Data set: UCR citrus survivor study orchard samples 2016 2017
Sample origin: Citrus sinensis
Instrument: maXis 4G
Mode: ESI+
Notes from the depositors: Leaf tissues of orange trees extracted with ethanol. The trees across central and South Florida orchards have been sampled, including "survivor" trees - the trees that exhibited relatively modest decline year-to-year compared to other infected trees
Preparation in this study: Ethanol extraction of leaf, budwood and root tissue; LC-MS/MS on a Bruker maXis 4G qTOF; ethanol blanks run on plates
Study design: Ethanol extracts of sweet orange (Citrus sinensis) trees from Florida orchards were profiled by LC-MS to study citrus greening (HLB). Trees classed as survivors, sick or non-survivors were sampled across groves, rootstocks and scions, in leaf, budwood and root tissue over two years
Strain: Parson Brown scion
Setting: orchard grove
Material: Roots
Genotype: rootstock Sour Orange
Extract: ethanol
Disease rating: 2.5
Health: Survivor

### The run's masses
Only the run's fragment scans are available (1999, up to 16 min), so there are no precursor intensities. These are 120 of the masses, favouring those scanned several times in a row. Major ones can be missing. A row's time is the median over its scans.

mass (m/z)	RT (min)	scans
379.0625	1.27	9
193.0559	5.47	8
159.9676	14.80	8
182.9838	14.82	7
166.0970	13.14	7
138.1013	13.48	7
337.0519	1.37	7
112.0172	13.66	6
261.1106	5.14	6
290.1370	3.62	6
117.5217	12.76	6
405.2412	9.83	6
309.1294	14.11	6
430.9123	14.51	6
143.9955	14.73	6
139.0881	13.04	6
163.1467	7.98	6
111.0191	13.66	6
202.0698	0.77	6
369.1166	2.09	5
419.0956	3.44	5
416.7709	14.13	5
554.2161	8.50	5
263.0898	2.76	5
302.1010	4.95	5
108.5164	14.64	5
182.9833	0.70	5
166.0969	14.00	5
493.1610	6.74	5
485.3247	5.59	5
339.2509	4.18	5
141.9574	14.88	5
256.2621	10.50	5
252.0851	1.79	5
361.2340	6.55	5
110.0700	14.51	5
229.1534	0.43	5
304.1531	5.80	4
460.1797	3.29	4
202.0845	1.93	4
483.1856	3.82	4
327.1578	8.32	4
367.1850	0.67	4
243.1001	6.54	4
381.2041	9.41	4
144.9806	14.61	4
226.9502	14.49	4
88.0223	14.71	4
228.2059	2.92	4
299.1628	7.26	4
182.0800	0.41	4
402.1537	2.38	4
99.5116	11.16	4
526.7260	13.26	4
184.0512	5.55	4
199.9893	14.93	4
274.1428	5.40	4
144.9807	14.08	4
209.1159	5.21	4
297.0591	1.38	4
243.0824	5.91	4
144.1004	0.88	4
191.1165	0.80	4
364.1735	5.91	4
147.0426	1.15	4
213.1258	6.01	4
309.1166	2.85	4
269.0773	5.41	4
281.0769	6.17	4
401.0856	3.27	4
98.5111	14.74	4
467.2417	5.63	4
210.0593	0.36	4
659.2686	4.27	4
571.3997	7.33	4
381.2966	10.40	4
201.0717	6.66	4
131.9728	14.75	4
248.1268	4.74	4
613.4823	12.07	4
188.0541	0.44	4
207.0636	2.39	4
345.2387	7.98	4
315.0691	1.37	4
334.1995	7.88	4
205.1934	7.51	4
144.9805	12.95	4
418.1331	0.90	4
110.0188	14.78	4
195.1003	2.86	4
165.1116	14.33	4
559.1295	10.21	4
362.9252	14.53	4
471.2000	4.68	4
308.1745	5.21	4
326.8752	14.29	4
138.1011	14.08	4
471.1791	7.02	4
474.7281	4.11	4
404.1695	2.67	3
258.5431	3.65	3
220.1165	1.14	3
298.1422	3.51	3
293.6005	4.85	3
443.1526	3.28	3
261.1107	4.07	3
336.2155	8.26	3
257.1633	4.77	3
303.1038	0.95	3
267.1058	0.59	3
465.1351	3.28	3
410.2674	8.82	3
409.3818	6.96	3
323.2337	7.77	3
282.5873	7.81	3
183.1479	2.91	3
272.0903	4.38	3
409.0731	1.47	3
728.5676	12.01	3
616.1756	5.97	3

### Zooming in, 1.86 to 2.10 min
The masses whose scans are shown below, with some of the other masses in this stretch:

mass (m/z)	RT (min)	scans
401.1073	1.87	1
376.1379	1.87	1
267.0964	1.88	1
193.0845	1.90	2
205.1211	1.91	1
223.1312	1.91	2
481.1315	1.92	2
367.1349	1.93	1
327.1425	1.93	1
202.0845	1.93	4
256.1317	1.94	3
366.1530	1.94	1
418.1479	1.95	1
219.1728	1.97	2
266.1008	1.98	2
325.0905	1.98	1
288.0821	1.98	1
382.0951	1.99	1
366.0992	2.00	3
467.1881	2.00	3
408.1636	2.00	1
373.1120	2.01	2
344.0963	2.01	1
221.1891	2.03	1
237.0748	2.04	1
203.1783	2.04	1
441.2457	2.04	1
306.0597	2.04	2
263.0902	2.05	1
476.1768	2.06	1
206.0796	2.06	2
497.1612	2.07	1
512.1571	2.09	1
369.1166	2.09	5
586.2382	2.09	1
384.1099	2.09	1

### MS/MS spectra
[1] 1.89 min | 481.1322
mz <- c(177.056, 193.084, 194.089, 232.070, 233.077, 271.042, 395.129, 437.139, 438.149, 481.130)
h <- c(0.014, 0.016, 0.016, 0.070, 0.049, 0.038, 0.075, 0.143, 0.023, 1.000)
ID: Likely formula C22H24O12 ([M+H]+, ion C22H25O12+). Estimated probability 0.88. Likely class: Flavonoids. This scan alone may not settle the call.
Structure candidates for C22H24O12 [M+H]+, most likely first:
COc1ccc(C2Oc3cc(OC4OC(CO)C(O)C(O)C4O)cc(O)c3C(=O)C2O)cc1O (in silico), p=0.06
COc1cc(C2Oc3cc(OC4OC(CO)C(O)C(O)C4O)cc(O)c3C(=O)C2O)ccc1O (in silico), p=0.05
something else, p=0.89
Peaks:
481.130 = C22H25O12+ (precursor)
437.139 = C21H25O10+
395.129 = C19H23O9+
271.042 = C11H11O8+
233.077 = C13H13O4+
193.084 = C11H13O3+

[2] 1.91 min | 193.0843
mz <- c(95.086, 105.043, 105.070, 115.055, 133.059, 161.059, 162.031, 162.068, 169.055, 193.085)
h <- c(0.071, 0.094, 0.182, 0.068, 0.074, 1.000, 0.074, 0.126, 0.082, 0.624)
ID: The ion is C11H13O3+. This scan alone may not settle the call. Estimated probability 0.97.
Structure candidates, most likely first:
Sinapyl alcohol, COc1cc(C=CCO)cc(OC)c1O as [M+H-H2O]+, p=0.27
methyl 4-methoxycinnamate, COC(=O)C=Cc1ccc(OC)cc1 as [M+H]+, p=0.04
something else, p=0.69
Peaks:
193.085 = C11H13O3+ (precursor)
161.059 = C10H9O2+
105.070 = C8H9+

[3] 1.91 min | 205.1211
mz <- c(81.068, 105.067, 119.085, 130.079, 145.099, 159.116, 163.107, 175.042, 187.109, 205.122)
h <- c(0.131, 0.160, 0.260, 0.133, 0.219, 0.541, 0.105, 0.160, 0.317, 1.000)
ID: The ion is C13H17O2+. Estimated probability 0.95.
Peaks:
205.122 = C13H17O2+ (precursor)
187.109 = C13H15O+
159.116 = C12H15+
145.099 = C11H13+
119.085 = C9H11+
81.068 = C6H9+

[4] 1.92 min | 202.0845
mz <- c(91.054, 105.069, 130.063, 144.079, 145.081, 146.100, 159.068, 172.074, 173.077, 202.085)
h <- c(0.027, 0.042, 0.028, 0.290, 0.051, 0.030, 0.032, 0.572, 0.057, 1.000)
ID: Tentative composition C12H12NO2+. This scan alone may not settle the call. Estimated probability 0.70.
Peaks:
202.085 = C12H12NO2+ (precursor)
172.074 = C11H10NO+
144.079 = C10H10N+
130.063 = C9H8N+
105.069 = C8H9+
91.054 = C7H7+

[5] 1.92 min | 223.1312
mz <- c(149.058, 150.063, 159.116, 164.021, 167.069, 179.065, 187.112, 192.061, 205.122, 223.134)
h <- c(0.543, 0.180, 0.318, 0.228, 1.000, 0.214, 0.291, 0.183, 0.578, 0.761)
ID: Formula candidates: C13H19O3+, score 0.62. Under C13H19O3+: fragment formulas: 205.122 C13H17O2+, 167.069 C9H11O3+, 159.116 C12H15+, 149.058 C9H9O2+.

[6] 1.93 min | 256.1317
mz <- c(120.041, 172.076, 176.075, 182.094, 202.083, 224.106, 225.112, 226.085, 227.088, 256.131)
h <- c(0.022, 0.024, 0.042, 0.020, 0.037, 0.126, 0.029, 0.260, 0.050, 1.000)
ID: The ion is C16H18NO2+. This scan alone may not settle the call. Estimated probability 0.95.
Peaks:
256.131 = C16H18NO2+ (precursor)
226.085 = C14H12NO2+
224.106 = C15H14NO+
182.094 = C13H12N+

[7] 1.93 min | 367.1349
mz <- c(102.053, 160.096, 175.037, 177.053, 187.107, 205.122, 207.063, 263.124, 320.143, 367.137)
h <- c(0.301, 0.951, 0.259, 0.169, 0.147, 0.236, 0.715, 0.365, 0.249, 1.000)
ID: Tentative composition C16H24NaO8+. This scan alone may not settle the call. Estimated probability 0.82.
Peaks:
367.137 = C16H24NaO8+ (precursor)
207.063 = C11H11O4+
205.122 = C13H17O2+
187.107 = C11H16NaO+
177.053 = C10H9O3+
175.037 = C10H7O3+

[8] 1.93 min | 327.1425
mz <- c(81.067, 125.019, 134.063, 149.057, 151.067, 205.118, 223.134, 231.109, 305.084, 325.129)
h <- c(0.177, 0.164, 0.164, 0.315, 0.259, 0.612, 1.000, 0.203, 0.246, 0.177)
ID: Tentative composition C16H23O7+. This scan alone may not settle the call. Much of the strong signal is not assigned to this ion.

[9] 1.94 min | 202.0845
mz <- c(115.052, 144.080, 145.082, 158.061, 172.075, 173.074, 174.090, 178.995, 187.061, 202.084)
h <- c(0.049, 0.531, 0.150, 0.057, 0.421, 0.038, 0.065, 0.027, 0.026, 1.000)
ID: Likely formula C12H11NO2 ([M+H]+, ion C12H12NO2+). This scan alone may not settle the call. Estimated probability 0.70.
Peaks:
202.084 = C12H12NO2+ (precursor)
174.090 = C11H12NO+
172.075 = C11H10NO+
144.080 = C10H10N+
115.052 = C9H7+

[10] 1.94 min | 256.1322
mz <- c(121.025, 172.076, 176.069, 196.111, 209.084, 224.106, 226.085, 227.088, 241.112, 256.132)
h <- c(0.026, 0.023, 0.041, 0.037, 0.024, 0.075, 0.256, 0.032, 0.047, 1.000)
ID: The ion is C16H18NO2+. This scan alone may not settle the call. Estimated probability 0.95.
Peaks:
256.132 = C16H18NO2+ (precursor)
226.085 = C14H12NO2+
224.106 = C15H14NO+
196.111 = C14H14N+
176.069 = C10H10NO2+

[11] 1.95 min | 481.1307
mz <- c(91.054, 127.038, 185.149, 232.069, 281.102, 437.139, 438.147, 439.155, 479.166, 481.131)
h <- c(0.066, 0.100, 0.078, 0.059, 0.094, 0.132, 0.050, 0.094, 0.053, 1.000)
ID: Tentative composition C22H25O12+. This scan alone may not settle the call.

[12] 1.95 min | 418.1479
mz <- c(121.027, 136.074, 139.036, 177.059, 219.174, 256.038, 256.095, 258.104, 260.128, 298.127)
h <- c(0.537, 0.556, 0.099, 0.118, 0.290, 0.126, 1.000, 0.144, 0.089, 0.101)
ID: Precursor loses C6H10O5 to 256.095.

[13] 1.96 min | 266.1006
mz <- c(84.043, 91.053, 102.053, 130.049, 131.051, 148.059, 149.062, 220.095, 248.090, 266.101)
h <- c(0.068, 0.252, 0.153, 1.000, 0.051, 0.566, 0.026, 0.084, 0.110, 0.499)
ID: C13H15NO5, seen as [M+H]+. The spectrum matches N-Phenylacetylglutamic acid, O=C(O)CCC(NC(=O)Cc1ccccc1)C(=O)O (MSI level 2). Compound class: Organic acids and derivatives > Carboxylic acids and derivatives.
Peaks:
266.101 = C13H16NO5+ (precursor)
220.095 = C12H14NO3+
148.059 = C5H10NO4+
130.049 = C5H8NO3+
102.053 = C4H8NO2+
91.053 = C7H7+ benzyl/tropylium
84.043 = C4H6NO+

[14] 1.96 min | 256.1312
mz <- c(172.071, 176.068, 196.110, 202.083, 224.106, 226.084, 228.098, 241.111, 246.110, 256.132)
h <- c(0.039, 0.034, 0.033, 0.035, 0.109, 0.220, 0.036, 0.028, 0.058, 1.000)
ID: Tentative composition C16H18NO2+. This scan alone may not settle the call. Estimated probability 0.82.
Peaks:
256.132 = C16H18NO2+ (precursor)
228.098 = C14H14NO2+
226.084 = C14H12NO2+
224.106 = C15H14NO+
202.083 = C12H12NO2+
196.110 = C14H14N+
176.068 = C10H10NO2+

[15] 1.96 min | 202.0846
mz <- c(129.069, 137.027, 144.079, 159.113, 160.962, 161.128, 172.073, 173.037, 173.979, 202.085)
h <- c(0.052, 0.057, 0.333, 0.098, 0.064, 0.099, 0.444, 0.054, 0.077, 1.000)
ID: The ion is C12H12NO2+. This scan alone may not settle the call. Estimated probability 0.91.
Peaks:
202.085 = C12H12NO2+ (precursor)
172.073 = C11H10NO+
144.079 = C10H10N+
129.069 = C10H9+

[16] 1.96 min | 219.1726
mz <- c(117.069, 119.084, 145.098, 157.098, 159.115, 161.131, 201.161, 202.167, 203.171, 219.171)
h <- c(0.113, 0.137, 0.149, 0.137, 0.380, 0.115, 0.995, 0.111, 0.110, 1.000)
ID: The ion is C15H23O+. Estimated probability 1.00.
Peaks:
219.171 = C15H23O+ (precursor)
201.161 = C15H21+
161.131 = C12H17+
159.115 = C12H15+
119.084 = C9H11+
117.069 = C9H9+

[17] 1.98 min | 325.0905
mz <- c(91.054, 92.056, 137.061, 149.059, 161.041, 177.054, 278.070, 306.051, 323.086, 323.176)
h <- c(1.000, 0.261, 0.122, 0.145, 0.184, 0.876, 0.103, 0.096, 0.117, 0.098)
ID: Precursor loses C6H8O6 to 149.059. Low-mass fragments fit 91.054 C7H7+. Often a marker: 91.054 (benzyl or tropylium); isomers are possible.

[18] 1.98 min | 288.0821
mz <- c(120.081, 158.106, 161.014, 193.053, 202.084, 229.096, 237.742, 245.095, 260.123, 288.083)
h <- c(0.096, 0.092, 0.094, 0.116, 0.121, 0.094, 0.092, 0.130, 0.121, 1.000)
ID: Appears at about the same time as scan 13, and the two masses fit one molecule, C13H15NO5, as [M+H]+ there and [M+Na]+ here. That would make the ion C13H15NNaO5+.

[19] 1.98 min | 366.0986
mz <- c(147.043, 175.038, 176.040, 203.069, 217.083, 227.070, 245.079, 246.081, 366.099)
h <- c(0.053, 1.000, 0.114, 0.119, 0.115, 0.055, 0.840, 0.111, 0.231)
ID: Tentative composition C17H20NO6S+. Estimated probability 0.83.
Peaks:
366.099 = C17H20NO6S+ (precursor)
245.079 = C14H13O4+
217.083 = C13H13O3+
203.069 = C12H11O3+
175.038 = C10H7O3+
147.043 = C9H7O2+

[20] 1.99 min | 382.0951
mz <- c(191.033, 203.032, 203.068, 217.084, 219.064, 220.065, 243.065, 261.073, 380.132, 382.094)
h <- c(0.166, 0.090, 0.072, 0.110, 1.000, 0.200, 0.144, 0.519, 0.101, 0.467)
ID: Tentative composition C17H20NO7S+. Estimated probability 0.78.
Peaks:
382.094 = C17H20NO7S+ (precursor)
261.073 = C14H13O5+
219.064 = C12H11O4+
217.084 = C13H13O3+
203.068 = C12H11O3+
203.032 = C11H7O4+
191.033 = C10H7O4+

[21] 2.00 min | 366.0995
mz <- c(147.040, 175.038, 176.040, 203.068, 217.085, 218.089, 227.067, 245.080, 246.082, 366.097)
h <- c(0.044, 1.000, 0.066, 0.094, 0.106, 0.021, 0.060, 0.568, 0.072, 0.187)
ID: Tentative composition C17H20NO6S+. Estimated probability 0.83.
Peaks:
366.097 = C17H20NO6S+ (precursor)
245.080 = C14H13O4+
227.067 = C14H11O3+
217.085 = C13H13O3+
203.068 = C12H11O3+
175.038 = C10H7O3+

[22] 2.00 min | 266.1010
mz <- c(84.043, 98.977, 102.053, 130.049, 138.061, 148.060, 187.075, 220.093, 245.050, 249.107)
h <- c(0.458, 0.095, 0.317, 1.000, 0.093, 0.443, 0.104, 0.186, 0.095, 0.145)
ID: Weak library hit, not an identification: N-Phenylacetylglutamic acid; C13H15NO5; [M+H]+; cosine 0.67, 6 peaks. Formula candidates: C13H16NO5+, score 0.82. Top candidate: [M+H]+ of C13H15NO5. Under C13H16NO5+: peaks explained: 220.093 C12H14NO3+, 187.075 C12H11O2+, 148.060 C5H10NO4+, 130.049 C5H8NO3+, 102.053 C4H8NO2+, 84.043 C4H6NO+. Precursor loses CH2O2 to 220.093.

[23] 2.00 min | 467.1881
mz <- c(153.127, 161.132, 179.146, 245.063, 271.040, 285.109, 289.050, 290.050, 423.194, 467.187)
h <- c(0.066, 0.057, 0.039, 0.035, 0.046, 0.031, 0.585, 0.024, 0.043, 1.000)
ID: Tentative composition C21H32NaO10+. This scan alone may not settle the call. Estimated probability 0.73.
Peaks:
467.187 = C21H32NaO10+ (precursor)
423.194 = C20H32NaO8+
289.050 = C9H14NaO9+
285.109 = C15H18NaO4+
271.040 = C9H12NaO8+
161.132 = C12H17+
153.127 = C10H17O+

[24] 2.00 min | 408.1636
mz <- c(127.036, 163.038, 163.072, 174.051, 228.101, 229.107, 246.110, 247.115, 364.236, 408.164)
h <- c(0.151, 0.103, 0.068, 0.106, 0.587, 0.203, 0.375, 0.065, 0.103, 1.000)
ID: Tentative composition C20H26NO8+. This scan alone may not settle the call. Estimated probability 0.77.
Peaks:
408.164 = C20H26NO8+ (precursor)
246.110 = C14H16NO3+
228.101 = C14H14NO2+
163.038 = C9H7O3+

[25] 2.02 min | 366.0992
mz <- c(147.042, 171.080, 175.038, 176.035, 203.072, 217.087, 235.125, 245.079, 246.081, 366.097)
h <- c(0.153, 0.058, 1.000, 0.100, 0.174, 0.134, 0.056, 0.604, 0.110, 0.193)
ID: Tentative composition C17H20NO6S+. Estimated probability 0.83.
Peaks:
366.097 = C17H20NO6S+ (precursor)
245.079 = C14H13O4+
203.072 = C9H15O3S+
176.035 = C6H10NO3S+
175.038 = C10H7O3+
171.080 = C12H11O+
147.042 = C9H7O2+

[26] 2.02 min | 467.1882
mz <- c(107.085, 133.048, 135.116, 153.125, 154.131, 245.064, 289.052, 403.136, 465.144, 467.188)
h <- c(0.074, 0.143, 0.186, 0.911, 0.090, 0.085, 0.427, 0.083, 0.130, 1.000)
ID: Tentative composition C21H32NaO10+. This scan alone may not settle the call. Estimated probability 0.74.
Peaks:
467.188 = C21H32NaO10+ (precursor)
245.064 = C10H13O7+
135.116 = C10H15+
133.048 = C5H9O4+
107.085 = C8H11+

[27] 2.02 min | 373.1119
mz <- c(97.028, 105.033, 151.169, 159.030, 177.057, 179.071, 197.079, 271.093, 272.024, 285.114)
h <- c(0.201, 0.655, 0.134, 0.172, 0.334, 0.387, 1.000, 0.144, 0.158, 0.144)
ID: The ion is C16H21O10+. This scan alone may not settle the call.

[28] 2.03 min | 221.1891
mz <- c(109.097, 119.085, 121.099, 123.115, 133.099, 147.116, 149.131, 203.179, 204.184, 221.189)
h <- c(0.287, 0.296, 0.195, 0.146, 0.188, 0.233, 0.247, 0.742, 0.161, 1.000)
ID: The ion is C15H25O+. Estimated probability 1.00.
Structure candidates for C15H24O [M+H]+, most likely first:
b-Caryophyllene oxide, C=C1CCC2OC2(C)CCC2C1CC2(C)C, p=0.23
something else, p=0.77
Peaks:
221.189 = C15H25O+ (precursor)
203.179 = C15H23+
149.131 = C11H17+
147.116 = C11H15+
133.099 = C10H13+
123.115 = C9H15+
121.099 = C9H13+
119.085 = C9H11+

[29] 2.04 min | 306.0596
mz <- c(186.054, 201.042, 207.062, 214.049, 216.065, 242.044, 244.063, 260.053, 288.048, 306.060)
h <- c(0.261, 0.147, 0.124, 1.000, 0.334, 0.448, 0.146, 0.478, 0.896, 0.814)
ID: Likely formula C14H11NO7 ([M+H]+, ion C14H12NO7+). Estimated probability 0.85.
Structure candidates for C14H11NO7 [M+H]+, most likely first:
2-[(8-methoxy-2-oxochromen-3-yl)amino]but-2-enedioic acid, COc1cccc2cc(NC(=CC(=O)O)C(=O)O)c(=O)oc12, p=0.08
2-[(6-methoxy-2-oxochromen-3-yl)amino]but-2-enedioic acid, COc1ccc2oc(=O)c(NC(=CC(=O)O)C(=O)O)cc2c1, p=0.03
something else, p=0.89
Peaks:
306.060 = C14H12NO7+ (precursor)
288.048 = C14H10NO6+
260.053 = C13H10NO5+
242.044 = C13H8NO4+
216.065 = C12H10NO3+
214.049 = C12H8NO3+
207.062 = C11H11O4+
186.054 = C11H8NO2+

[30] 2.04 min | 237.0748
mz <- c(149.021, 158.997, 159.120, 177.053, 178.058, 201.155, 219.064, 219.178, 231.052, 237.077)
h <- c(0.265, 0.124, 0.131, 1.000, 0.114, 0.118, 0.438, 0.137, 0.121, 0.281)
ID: Tentative composition C12H13O5+. Estimated probability 0.87.
Peaks:
219.064 = C12H11O4+
177.053 = C10H9O3+
149.021 = C8H5O3+

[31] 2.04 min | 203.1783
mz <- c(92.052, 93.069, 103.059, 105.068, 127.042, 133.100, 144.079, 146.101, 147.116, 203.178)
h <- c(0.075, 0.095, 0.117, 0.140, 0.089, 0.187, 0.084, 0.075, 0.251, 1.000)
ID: Tentative composition C15H23+.

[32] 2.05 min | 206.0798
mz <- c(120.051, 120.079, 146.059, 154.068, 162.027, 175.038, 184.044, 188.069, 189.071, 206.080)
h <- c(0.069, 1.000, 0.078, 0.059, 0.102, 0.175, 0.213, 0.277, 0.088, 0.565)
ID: Likely formula C11H11NO3 ([M+H]+, ion C11H12NO3+). This scan alone may not settle the call. Estimated probability 0.84.
Peaks:
206.080 = C11H12NO3+ (precursor)
188.069 = C11H10NO2+
175.038 = C10H7O3+
146.059 = C9H8NO+
120.079 = C8H10N+

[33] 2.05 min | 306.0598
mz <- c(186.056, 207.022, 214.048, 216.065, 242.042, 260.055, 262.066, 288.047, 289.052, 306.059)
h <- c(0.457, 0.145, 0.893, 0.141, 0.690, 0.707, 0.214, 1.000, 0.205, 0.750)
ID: Likely formula C14H11NO7 ([M+H]+, ion C14H12NO7+). Estimated probability 0.83.
Structure candidates for C14H11NO7 [M+H]+, most likely first:
2-[(8-methoxy-2-oxochromen-3-yl)amino]but-2-enedioic acid, COc1cccc2cc(NC(=CC(=O)O)C(=O)O)c(=O)oc12, p=0.08
2-[(6-methoxy-2-oxochromen-3-yl)amino]but-2-enedioic acid, COc1ccc2oc(=O)c(NC(=CC(=O)O)C(=O)O)cc2c1, p=0.03
something else, p=0.89
Peaks:
306.059 = C14H12NO7+ (precursor)
288.047 = C14H10NO6+
260.055 = C13H10NO5+
242.042 = C13H8NO4+
216.065 = C12H10NO3+
214.048 = C12H8NO3+

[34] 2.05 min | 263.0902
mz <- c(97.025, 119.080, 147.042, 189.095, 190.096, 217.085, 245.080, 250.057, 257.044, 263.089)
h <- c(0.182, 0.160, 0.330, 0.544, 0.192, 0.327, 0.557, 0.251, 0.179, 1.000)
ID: Tentative composition C14H15O5+.

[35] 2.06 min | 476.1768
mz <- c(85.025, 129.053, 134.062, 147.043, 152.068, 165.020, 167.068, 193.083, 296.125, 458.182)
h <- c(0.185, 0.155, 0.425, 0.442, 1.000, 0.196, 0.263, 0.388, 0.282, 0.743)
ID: Tentatively NC(=O)C(OC1OC(COC2OC(CO)C(O)C(O)C2O)C(O)C(O)C1O)c1ccccc1 or a related isomer (C20H29NO12, [M+H]+). This scan alone may not settle the call. Estimated probability 0.54.
Structure candidates for C20H29NO12 [M+H]+, most likely first:
NC(=O)C(OC1OC(COC2OC(CO)C(O)C(O)C2O)C(O)C(O)C1O)c1ccccc1, p=0.13
something else, p=0.87
Peaks:
296.125 = C18H18NO3+
193.083 = C11H13O3+
167.068 = C9H11O3+
152.068 = C8H10NO2+
147.043 = C9H7O2+
129.053 = C6H9O3+

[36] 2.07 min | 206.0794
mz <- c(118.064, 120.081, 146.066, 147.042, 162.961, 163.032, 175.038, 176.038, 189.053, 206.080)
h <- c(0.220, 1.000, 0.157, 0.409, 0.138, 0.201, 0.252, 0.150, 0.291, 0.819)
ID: The ion is C11H12NO3+. This scan alone may not settle the call.

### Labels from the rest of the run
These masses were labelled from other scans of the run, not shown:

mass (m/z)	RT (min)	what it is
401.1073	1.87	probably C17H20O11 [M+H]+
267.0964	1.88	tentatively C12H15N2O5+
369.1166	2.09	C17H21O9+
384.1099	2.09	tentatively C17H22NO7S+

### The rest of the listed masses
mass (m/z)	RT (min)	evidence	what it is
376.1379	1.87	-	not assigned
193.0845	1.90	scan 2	probably C11H13O3+
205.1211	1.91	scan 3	C13H17O2+
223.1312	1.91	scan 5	not assigned
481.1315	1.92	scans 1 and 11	probably C22H24O12 [M+H]+
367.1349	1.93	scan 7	tentatively C16H24NaO8+
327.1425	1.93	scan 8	tentatively C16H23O7+ (the spectrum may be mixed)
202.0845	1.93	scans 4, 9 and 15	probably C12H11NO2 [M+H]+
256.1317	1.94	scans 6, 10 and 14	probably C16H18NO2+
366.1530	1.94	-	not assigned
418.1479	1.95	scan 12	not assigned
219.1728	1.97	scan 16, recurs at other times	C15H23O+ (perhaps background, or a peak's tail)
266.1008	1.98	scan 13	putatively N-Phenylacetylglutamic acid, C13H15NO5 [M+H]+
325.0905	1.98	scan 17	not assigned
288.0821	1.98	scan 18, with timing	probably [M+Na]+ of the molecule that gives 266.1008 (putatively N-Phenylacetylglutamic acid)
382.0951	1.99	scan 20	tentatively C17H20NO7S+
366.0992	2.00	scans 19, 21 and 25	tentatively C17H20NO6S+
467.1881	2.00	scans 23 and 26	tentatively C21H32NaO10+
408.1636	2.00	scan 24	tentatively C20H26NO8+
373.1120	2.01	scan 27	probably C16H21O10+
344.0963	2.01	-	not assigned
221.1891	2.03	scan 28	C15H25O+
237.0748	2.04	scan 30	tentatively C12H13O5+
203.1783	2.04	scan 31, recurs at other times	tentatively C15H23+ (perhaps background, or a peak's tail)
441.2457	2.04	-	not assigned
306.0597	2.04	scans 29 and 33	probably C14H11NO7 [M+H]+
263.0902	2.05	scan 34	tentatively C14H15O5+
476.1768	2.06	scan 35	tentatively NC(=O)C(OC1OC(COC2OC(CO)C(O)C(O)C2O)C(O)C(O)C1O)c1ccccc1 or an isomer, C20H29NO12 [M+H]+
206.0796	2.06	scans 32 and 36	probably C11H11NO3 [M+H]+
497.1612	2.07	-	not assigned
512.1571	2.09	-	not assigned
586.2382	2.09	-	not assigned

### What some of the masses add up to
- At 1.98 min, 2 masses probably come from one molecule, putatively N-Phenylacetylglutamic acid (C13H15NO5): 266.1008 [M+H]+ and 288.0821 [M+Na]+.